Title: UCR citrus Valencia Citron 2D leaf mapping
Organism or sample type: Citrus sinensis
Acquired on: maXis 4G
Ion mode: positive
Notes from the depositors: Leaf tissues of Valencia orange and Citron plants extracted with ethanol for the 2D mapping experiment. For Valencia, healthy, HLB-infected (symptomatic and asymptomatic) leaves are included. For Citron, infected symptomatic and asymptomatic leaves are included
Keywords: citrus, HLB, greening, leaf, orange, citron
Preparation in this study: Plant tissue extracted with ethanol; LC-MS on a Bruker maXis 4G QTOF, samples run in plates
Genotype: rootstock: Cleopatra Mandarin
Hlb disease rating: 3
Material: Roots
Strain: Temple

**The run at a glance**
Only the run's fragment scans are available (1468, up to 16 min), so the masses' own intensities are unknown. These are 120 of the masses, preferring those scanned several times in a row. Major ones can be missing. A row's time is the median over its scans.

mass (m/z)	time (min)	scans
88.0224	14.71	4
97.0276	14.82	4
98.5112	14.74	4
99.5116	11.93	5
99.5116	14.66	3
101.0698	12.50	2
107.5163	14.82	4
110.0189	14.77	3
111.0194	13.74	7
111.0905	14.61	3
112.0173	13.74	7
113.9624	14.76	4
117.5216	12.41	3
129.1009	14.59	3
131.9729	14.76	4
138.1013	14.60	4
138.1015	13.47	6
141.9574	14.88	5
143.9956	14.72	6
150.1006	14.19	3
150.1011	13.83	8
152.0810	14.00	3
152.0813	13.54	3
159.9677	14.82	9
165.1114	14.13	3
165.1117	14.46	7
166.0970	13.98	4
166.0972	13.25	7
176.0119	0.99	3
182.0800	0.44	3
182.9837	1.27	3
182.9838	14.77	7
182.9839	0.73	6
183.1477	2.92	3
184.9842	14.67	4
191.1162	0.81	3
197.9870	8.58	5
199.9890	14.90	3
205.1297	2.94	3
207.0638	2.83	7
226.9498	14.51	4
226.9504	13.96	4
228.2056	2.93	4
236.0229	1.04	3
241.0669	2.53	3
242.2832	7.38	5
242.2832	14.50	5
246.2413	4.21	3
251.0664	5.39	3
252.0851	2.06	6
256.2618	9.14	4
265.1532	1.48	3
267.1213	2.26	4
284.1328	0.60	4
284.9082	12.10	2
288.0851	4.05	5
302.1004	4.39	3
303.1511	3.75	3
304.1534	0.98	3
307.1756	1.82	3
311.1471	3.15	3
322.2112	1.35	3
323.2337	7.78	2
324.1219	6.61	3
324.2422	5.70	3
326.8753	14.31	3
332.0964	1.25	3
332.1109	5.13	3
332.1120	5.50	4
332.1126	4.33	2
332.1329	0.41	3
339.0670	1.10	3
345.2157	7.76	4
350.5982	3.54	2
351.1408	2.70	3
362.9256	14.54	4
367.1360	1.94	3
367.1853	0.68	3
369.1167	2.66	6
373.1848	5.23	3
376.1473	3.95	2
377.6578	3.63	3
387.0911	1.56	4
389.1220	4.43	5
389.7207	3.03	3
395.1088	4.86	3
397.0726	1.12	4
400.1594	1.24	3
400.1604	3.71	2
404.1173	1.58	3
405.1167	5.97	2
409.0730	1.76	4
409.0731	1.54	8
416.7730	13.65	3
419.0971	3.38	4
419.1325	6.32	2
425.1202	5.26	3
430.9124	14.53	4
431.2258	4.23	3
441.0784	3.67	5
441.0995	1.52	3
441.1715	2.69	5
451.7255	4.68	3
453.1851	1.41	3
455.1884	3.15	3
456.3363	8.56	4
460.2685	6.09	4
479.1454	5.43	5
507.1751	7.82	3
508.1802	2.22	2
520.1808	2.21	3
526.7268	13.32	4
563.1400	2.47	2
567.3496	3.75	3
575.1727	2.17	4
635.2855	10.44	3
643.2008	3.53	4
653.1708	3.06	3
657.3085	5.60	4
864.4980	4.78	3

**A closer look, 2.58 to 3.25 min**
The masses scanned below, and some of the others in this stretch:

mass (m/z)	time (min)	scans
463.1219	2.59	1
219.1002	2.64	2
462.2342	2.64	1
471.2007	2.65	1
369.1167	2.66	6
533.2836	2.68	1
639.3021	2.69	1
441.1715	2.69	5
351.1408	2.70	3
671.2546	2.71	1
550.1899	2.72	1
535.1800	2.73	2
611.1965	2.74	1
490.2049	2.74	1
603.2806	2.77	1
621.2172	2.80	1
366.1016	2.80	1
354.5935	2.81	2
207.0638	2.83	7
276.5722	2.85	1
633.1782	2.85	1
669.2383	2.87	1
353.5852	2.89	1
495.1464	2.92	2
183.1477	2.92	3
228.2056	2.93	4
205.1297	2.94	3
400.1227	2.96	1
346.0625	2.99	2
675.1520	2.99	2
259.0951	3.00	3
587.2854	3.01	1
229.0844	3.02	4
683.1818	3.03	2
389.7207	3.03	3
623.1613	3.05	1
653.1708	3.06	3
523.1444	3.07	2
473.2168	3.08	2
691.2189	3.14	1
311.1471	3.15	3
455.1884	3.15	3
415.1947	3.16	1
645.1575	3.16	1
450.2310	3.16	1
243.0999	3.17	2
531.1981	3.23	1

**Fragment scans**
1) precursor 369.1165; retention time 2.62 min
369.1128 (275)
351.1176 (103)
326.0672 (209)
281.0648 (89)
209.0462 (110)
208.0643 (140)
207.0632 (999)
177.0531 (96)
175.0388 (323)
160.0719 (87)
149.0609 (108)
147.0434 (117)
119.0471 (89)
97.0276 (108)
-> Likely formula C17H20O9 ([M+H]+, ion C17H21O9+).
Peaks:
  97.0276 C5H5O2+
  119.0471 C8H7O+
  147.0434 C9H7O2+
  175.0388 C10H7O3+ loss of C7H14O6
  177.0531 C10H9O3+ loss of C7H12O6
  207.0632 C11H11O4+ loss of C6H10O5
  281.0648 C13H13O7+ loss of C4H8O2
  369.1128 C17H21O9+ precursor

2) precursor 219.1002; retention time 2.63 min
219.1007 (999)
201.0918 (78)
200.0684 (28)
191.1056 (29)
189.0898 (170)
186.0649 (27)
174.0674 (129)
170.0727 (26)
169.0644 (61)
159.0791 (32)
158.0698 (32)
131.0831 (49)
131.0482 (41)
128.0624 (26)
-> Likely formula C13H14O3 ([M+H]+, ion C13H15O3+).
Peaks:
  131.0482 C9H7O+ loss of C4H8O2
  131.0831 C10H11+ loss of C3H4O3
  159.0791 C11H11O+ loss of C2H4O2
  169.0644 C12H9O+
  189.0898 C12H13O2+ loss of CH2O
  191.1056 C12H15O2+ loss of CO
  219.1007 C13H15O3+ precursor

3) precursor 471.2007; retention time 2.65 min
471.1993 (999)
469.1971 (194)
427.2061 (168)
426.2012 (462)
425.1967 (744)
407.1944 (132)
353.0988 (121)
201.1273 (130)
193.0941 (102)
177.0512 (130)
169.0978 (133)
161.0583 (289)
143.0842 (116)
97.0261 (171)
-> Tentative composition C26H31O8+.

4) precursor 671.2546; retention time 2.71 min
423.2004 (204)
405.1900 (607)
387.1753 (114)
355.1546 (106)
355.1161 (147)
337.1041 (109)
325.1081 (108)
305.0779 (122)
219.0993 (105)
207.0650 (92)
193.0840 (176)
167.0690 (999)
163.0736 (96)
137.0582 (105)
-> Tentative composition C31H43O16+.
Peaks:
  137.0582 C8H9O2+
  163.0736 C10H11O2+
  167.0690 C9H11O3+
  193.0840 C11H13O3+
  207.0650 C11H11O4+
  219.0993 C13H15O3+
  305.0779 C19H13O4+
  325.1081 C12H21O10+
  337.1041 C20H17O5+
  355.1161 C20H19O6+
  355.1546 C14H27O10+
  387.1753 C22H27O6+
  423.2004 C22H31O8+

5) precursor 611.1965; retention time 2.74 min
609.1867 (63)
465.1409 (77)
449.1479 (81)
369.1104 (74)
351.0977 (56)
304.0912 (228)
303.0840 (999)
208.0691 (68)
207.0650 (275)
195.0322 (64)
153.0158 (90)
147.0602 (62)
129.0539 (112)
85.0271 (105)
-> Tentatively Hesperidin, COc1ccc(C2CC(=O)c3c(O)cc(OC4OC(COC5OC(C)C(O)C(O)C5O)C(O)C(O)C4O)cc3O2)cc1O or a related isomer (C28H34O15, [M+H]+). Likely class: Flavonoids.
Peaks:
  85.0271 C4H5O2+
  129.0539 C6H9O3+
  153.0158 C7H5O4+
  207.0650 C11H11O4+
  303.0840 C16H15O6+

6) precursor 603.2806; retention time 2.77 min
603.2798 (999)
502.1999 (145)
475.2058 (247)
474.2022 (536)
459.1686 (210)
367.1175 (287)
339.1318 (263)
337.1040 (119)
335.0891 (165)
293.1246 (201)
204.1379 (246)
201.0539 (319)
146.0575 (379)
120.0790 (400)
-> Likely formula C33H38N4O7 ([M+H]+, ion C33H39N4O7+). This scan alone may not settle the call.
Peaks:
  120.0790 C8H10N+
  201.0539 C12H9O3+
  204.1379 C13H18NO+
  335.0891 C20H15O5+
  339.1318 C19H19N2O4+
  459.1686 C30H23N2O3+
  603.2798 C33H39N4O7+ precursor

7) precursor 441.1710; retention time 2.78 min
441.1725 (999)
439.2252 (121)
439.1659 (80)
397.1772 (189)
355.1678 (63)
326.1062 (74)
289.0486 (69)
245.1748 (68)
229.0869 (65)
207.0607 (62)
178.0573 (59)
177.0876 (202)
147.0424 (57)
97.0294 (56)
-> Tentative composition C19H30NaO10+. This scan alone may not settle the call.

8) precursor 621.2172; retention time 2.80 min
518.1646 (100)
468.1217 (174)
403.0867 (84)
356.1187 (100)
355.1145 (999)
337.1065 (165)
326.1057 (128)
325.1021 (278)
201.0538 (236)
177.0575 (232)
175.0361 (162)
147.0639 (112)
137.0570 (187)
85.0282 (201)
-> Tentatively COc1cc(C2Oc3c(OC)cc(C=CC(=O)OCC4OC(OC(C)(C)C(=O)O)C(O)C(O)C4O)cc3C2CO)ccc1O or a related isomer (C30H36O14, [M+H]+). Likely class: 2-arylbenzofuran flavonoids.
Peaks:
  85.0282 C4H5O2+
  147.0639 C6H11O4+
  175.0361 C10H7O3+
  201.0538 C12H9O3+
  325.1021 C19H17O5+
  337.1065 C20H17O5+
  355.1145 C20H19O6+
  403.0867 C16H19O12+

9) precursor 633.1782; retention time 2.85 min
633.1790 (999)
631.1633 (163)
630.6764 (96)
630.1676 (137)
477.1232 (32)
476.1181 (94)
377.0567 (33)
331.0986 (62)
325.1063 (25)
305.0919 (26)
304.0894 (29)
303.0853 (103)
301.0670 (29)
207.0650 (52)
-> The ion is C28H34NaO15+.

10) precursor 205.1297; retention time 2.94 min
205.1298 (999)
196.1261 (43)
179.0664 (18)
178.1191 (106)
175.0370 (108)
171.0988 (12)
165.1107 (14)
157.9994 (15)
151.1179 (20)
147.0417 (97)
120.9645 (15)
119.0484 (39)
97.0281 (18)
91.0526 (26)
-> Tentative composition C10H18N2NaO+.

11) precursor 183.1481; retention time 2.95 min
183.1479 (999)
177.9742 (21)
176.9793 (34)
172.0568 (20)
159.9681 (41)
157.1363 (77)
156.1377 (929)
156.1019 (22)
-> Likely formula C10H18N2O ([M+H]+, ion C10H19N2O+). This scan alone may not settle the call.
Peaks:
  156.1377 C9H18NO+ loss of HCN
  183.1479 C10H19N2O+ precursor

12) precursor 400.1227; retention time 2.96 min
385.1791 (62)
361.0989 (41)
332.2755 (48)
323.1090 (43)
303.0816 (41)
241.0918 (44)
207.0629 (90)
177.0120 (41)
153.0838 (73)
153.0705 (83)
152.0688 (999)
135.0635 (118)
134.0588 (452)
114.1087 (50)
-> Likely formula C17H21NO10 ([M+H]+, ion C17H22NO10+). This scan alone may not settle the call.
Candidates for C17H21NO10 [M+H]+, with the chance of each:
  CNc1ccccc1C(=O)OC1OC(COC(=O)CC(=O)O)C(O)C(O)C1O (in silico) (12%)
  something else (88%)
Peaks:
  134.0588 C8H8NO+
  152.0688 C8H10NO2+
  207.0629 C11H11O4+ loss of C6H11NO6
  303.0816 C16H15O6+
  323.1090 C16H19O7+ loss of CH3NO3

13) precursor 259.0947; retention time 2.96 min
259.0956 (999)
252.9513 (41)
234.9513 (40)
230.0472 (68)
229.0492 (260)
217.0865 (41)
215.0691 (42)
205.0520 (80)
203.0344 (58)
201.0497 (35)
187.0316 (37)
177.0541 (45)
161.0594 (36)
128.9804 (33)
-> Tentative composition C15H15O4+.

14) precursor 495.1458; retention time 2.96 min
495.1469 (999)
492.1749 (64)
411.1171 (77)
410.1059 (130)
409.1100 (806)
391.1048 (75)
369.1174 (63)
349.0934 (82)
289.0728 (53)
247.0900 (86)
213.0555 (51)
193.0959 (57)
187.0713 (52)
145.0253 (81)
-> Likely formula C21H28O12 ([M+Na]+, ion C21H28NaO12+). This scan alone may not settle the call.
Candidates for C21H28O12 [M+Na]+, with the chance of each:
  COc1cc(C=CC(=O)OCC2OC(OC(C)(C)C(=O)O)C(O)C(O)C2O)cc(OC)c1O (40%)
  something else (60%)
Peaks:
  145.0253 C7H6NaO2+
  187.0713 C10H12NaO2+
  247.0900 C12H16NaO4+
  289.0728 C8H17O11+
  369.1174 C17H21O9+ loss of C4H7NaO3
  495.1469 C21H28NaO12+ precursor

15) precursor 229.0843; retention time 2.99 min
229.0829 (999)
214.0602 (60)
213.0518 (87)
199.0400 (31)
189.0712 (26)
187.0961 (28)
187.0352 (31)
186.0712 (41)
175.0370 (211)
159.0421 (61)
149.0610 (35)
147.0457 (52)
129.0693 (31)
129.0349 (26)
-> Likely formula C14H12O3 ([M+H]+, ion C14H13O3+). This scan alone may not settle the call.
Candidates for C14H12O3 [M+H]+, with the chance of each:
  Seselin, CC1(C)C=Cc2c(ccc3ccc(=O)oc23)O1 (17%)
  Xanthyletin, CC1(C)C=Cc2cc3ccc(=O)oc3cc2O1 (10%)
  something else (73%)
Peaks:
  129.0693 C10H9+ loss of C4H4O3
  159.0421 C10H7O2+ loss of C4H6O
  175.0370 C10H7O3+ loss of C4H6
  213.0518 C13H9O3+ loss of CH4
  229.0829 C14H13O3+ precursor

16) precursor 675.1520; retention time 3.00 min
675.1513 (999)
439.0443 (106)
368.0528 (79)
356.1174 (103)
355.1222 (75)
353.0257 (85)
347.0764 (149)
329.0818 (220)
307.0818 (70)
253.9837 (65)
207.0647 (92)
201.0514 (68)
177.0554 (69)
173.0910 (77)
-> Tentative composition C29H32NaO17+.
Peaks:
  173.0910 C10H14NaO+
  207.0647 C11H11O4+
  307.0818 C8H19O12+
  355.1222 C13H23O11+
  675.1513 C29H32NaO17+ precursor

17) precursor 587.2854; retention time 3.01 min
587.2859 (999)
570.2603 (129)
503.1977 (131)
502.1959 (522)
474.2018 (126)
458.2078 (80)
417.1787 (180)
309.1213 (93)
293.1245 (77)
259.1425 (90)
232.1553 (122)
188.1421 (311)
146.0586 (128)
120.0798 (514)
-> Likely formula C33H38N4O6 ([M+H]+, ion C33H39N4O6+). Likely class: Carboxylic acids and derivatives.
Peaks:
  120.0798 C8H10N+
  146.0586 C9H8NO+
  188.1421 C13H18N+
  259.1425 C15H19N2O2+
  309.1213 C18H17N2O3+
  570.2603 C33H36N3O6+ loss of NH3
  587.2859 C33H39N4O6+ precursor

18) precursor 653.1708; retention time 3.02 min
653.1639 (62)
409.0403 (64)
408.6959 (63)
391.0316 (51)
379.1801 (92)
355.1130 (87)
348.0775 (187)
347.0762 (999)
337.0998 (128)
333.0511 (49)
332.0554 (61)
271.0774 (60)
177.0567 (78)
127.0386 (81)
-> Likely formula C29H32O17 ([M+H]+, ion C29H33O17+).
Candidates for C29H32O17 [M+H]+, with the chance of each:
  COc1cc(-c2oc3cc(O)cc(O)c3c(=O)c2OC2OC(COC(=O)CC(C)(O)CC(=O)O)C(O)C(O)C2O)cc(OC)c1O (in silico) (13%)
  COc1cc(-c2oc3c(OC)c(O)cc(O)c3c(=O)c2OC2OC(COC(=O)CC(C)(O)CC(=O)O)C(O)C(O)C2O)ccc1O (11%)
  COc1cc(-c2oc3cc(O)c(OC)c(O)c3c(=O)c2OC2OC(COC(=O)CC(C)(O)CC(=O)O)C(O)C(O)C2O)ccc1O (in silico) (3%)
  something else (73%)
Peaks:
  127.0386 C6H7O3+
  271.0774 C12H15O7+
  355.1130 C20H19O6+
  391.0316 C10H15O16+
  653.1639 C29H33O17+ precursor

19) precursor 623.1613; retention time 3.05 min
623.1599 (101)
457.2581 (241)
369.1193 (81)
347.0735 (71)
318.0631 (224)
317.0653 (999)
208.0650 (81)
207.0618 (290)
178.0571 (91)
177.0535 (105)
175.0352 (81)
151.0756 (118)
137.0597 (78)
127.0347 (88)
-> Tentative composition C28H31O16+. Likely class: Flavonoids.
Peaks:
  137.0597 C8H9O2+
  151.0756 C9H11O2+
  177.0535 C10H9O3+
  207.0618 C11H11O4+
  317.0653 C16H13O7+
  347.0735 C17H15O8+
  623.1599 C28H31O16+ precursor

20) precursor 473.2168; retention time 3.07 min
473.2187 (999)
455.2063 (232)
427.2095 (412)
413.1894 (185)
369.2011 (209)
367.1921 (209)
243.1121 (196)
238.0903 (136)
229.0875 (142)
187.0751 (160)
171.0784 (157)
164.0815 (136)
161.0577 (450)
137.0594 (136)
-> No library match. No confident formula. Neutral losses: CH2O2 to 427.2095, C2H4O2 to 413.1894.

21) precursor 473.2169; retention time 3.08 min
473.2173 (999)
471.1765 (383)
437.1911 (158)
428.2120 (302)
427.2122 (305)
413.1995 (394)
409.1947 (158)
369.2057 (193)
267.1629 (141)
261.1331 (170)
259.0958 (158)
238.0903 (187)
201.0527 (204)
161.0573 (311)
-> Tentative composition C26H33O8+. This scan alone may not settle the call.

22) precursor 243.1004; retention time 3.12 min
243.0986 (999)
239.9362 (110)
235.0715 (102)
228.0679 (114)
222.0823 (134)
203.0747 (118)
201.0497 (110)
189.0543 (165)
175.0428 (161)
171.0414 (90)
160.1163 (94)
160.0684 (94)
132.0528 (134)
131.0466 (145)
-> The ion is C15H15O3+. This scan alone may not settle the call.

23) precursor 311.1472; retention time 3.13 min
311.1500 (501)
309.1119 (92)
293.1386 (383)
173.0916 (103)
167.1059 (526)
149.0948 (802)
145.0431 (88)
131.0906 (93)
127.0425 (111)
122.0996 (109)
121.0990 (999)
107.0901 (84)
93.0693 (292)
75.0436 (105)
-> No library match. Ranked ion formulas (unconfirmed): C16H23O6+ 0.89. Top candidate: [M+H]+ of C16H22O6. Under C16H23O6+: assigned product ions: 293.1386 C16H21O5+, 167.1059 C10H15O2+, 149.0948 C10H13O+, 121.0990 C9H13+, 93.0693 C7H9+, 75.0436 C3H7O2+. Neutral losses: C6H10O5 to 149.0948.

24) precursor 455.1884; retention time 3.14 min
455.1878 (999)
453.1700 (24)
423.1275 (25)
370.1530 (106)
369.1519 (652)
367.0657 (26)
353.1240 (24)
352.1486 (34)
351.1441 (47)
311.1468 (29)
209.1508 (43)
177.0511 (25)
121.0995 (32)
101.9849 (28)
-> Tentative composition C20H32NaO10+.
Peaks:
  121.0995 C9H13+
  351.1441 C18H23O7+
  455.1878 C20H32NaO10+ precursor

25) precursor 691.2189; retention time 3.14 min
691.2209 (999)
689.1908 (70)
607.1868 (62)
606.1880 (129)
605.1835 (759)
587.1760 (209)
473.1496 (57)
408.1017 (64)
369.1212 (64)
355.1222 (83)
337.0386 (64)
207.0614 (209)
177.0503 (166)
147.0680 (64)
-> Tentative composition C31H40NaO16+. This scan alone may not settle the call.
Peaks:
  177.0503 C8H10NaO3+
  207.0614 C9H12NaO4+
  337.0386 C11H13O12+
  355.1222 C13H23O11+
  473.1496 C17H29O15+
  587.1760 C29H31O13+
  691.2209 C31H40NaO16+ precursor

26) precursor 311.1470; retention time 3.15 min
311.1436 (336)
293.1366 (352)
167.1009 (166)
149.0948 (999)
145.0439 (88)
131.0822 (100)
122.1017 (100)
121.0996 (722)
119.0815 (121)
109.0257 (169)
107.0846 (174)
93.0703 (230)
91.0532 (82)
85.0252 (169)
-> The ion is C16H23O6+. This scan alone may not settle the call.
Peaks:
  91.0532 C7H7+
  93.0703 C7H9+
  107.0846 C8H11+
  121.0996 C9H13+ loss of C7H10O6
  149.0948 C10H13O+ loss of C6H10O5
  293.1366 C16H21O5+ loss of H2O
  311.1436 C16H23O6+ precursor

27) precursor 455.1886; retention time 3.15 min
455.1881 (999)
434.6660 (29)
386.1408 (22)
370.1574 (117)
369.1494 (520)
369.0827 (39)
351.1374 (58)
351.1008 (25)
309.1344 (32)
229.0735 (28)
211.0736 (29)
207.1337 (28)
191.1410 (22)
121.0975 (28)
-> Likely formula C20H32O10 ([M+Na]+, ion C20H32NaO10+). This scan alone may not settle the call.
Peaks:
  191.1410 C13H19O+
  207.1337 C11H20NaO2+
  211.0736 C14H11O2+
  351.1008 C15H20NaO8+ loss of C5H12O2
  351.1374 C16H24NaO7+ loss of C4H8O3
  455.1881 C20H32NaO10+ precursor

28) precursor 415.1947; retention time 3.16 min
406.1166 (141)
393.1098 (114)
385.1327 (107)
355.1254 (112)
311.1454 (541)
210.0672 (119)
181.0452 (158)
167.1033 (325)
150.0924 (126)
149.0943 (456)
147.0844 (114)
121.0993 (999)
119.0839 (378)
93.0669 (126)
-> The ion is C20H31O9+. This scan alone may not settle the call.
Peaks:
  119.0839 C9H11+
  121.0993 C9H13+
  149.0943 C10H13O+
  311.1454 C16H23O6+ loss of C4H8O3

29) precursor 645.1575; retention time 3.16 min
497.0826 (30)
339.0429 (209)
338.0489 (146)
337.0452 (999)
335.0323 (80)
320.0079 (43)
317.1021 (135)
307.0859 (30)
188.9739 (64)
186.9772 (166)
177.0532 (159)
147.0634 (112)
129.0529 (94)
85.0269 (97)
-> Likely formula C28H33ClO15 ([M+H]+, ion C28H34ClO15+). Likely class: Flavonoids.
Peaks:
  85.0269 C4H5O2+
  129.0529 C6H9O3+
  147.0634 C6H11O4+
  177.0532 C10H9O3+
  186.9772 C7H4ClO4+
  317.1021 C17H17O6+

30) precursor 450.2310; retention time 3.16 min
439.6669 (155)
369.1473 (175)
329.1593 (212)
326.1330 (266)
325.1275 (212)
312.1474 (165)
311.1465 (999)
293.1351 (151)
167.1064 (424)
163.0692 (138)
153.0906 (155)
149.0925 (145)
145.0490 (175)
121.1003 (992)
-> Appears at about the same time as scan 27, and the two masses fit one molecule, C20H32O10, as [M+Na]+ there and [M+NH4]+ here. That would make the ion C20H36NO10+.

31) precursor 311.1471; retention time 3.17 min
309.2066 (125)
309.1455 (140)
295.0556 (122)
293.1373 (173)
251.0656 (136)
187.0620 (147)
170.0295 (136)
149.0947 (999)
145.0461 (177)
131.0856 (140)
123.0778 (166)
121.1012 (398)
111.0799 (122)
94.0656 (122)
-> Likely formula C16H22O6 ([M+H]+, ion C16H23O6+). This scan alone may not settle the call.
Peaks:
  111.0799 C7H11O+
  121.1012 C9H13+ loss of C7H10O6
  131.0856 C10H11+ loss of C6H12O6
  149.0947 C10H13O+ loss of C6H10O5
  293.1373 C16H21O5+ loss of H2O

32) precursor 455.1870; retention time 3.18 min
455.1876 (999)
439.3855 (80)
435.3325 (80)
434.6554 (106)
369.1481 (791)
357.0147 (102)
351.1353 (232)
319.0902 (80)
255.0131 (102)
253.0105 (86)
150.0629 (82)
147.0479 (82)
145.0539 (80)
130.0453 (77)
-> Likely formula C20H32O10 ([M+Na]+, ion C20H32NaO10+). This scan alone may not settle the call.
Peaks:
  351.1353 C16H24NaO7+ loss of C4H8O3
  455.1876 C20H32NaO10+ precursor

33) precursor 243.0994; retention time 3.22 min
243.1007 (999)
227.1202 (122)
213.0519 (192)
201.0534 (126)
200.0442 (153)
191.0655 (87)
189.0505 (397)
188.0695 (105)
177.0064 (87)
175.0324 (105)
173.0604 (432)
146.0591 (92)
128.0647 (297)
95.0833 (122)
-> Tentative composition C15H15O3+. This scan alone may not settle the call.

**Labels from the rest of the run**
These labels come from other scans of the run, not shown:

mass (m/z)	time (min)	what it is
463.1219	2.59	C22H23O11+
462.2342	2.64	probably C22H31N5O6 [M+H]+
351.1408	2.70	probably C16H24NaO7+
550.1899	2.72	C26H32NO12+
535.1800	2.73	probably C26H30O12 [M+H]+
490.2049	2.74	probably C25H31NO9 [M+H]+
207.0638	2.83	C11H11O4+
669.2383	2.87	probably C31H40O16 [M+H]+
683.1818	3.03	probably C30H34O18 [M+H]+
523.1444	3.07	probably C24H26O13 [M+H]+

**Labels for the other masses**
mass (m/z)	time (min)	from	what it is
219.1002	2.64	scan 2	probably C13H14O3 [M+H]+
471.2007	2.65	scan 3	tentatively C26H31O8+
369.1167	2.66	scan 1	probably C17H20O9 [M+H]+
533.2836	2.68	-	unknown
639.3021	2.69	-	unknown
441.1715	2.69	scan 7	tentatively C19H30NaO10+
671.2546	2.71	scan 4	tentatively C31H43O16+
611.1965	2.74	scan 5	tentatively Hesperidin or an isomer, C28H34O15 [M+H]+
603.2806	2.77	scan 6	probably C33H38N4O7 [M+H]+
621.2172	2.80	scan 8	tentatively COc1cc(C2Oc3c(OC)cc(C=CC(=O)OCC4OC(OC(C)(C)C(=O)O)C(O)C(O)C4O)cc3C2CO)ccc1O or an isomer, C30H36O14 [M+H]+
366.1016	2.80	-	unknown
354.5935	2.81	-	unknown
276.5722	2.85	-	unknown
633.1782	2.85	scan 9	probably C28H34NaO15+
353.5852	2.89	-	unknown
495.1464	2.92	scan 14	probably C21H28O12 [M+Na]+
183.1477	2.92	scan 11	probably C10H18N2O [M+H]+
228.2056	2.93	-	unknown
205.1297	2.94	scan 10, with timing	probably [M+Na]+ of the molecule that gives 183.1477 (C10H18N2O)
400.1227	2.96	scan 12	probably C17H21NO10 [M+H]+
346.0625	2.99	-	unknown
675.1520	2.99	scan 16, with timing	probably [M+Na]+ of the molecule that gives 653.1708 (C29H32O17)
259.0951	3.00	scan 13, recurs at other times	tentatively C15H15O4+ (perhaps background, or a peak's tail)
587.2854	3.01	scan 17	probably C33H38N4O6 [M+H]+
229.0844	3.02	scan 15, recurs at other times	probably C14H12O3 [M+H]+ (perhaps background, or a peak's tail)
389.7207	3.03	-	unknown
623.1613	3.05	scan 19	tentatively C28H31O16+
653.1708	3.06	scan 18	probably C29H32O17 [M+H]+
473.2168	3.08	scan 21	tentatively C26H33O8+
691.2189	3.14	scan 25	tentatively C31H40NaO16+
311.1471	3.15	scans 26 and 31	probably C16H22O6 [M+H]+
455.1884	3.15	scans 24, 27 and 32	probably C20H32O10 [M+Na]+
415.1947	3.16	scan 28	probably C20H31O9+
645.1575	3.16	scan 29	probably C28H33ClO15 [M+H]+
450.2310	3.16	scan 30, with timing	probably [M+NH4]+ of the molecule that gives 455.1884 (C20H32O10)
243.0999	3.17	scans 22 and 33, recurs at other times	probably C15H15O3+ (perhaps background, or a peak's tail)
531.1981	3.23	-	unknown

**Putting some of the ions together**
- At 2.92 min, 2 masses probably come from one molecule, C10H18N2O: 183.1477 [M+H]+ and 205.1297 [M+Na]+.
- At 3.06 min, 2 masses probably come from one molecule, C29H32O17: 653.1708 [M+H]+ and 675.1520 [M+Na]+.
- At 3.15 min, 2 masses probably come from one molecule, C20H32O10: 455.1884 [M+Na]+ and 450.2310 [M+NH4]+.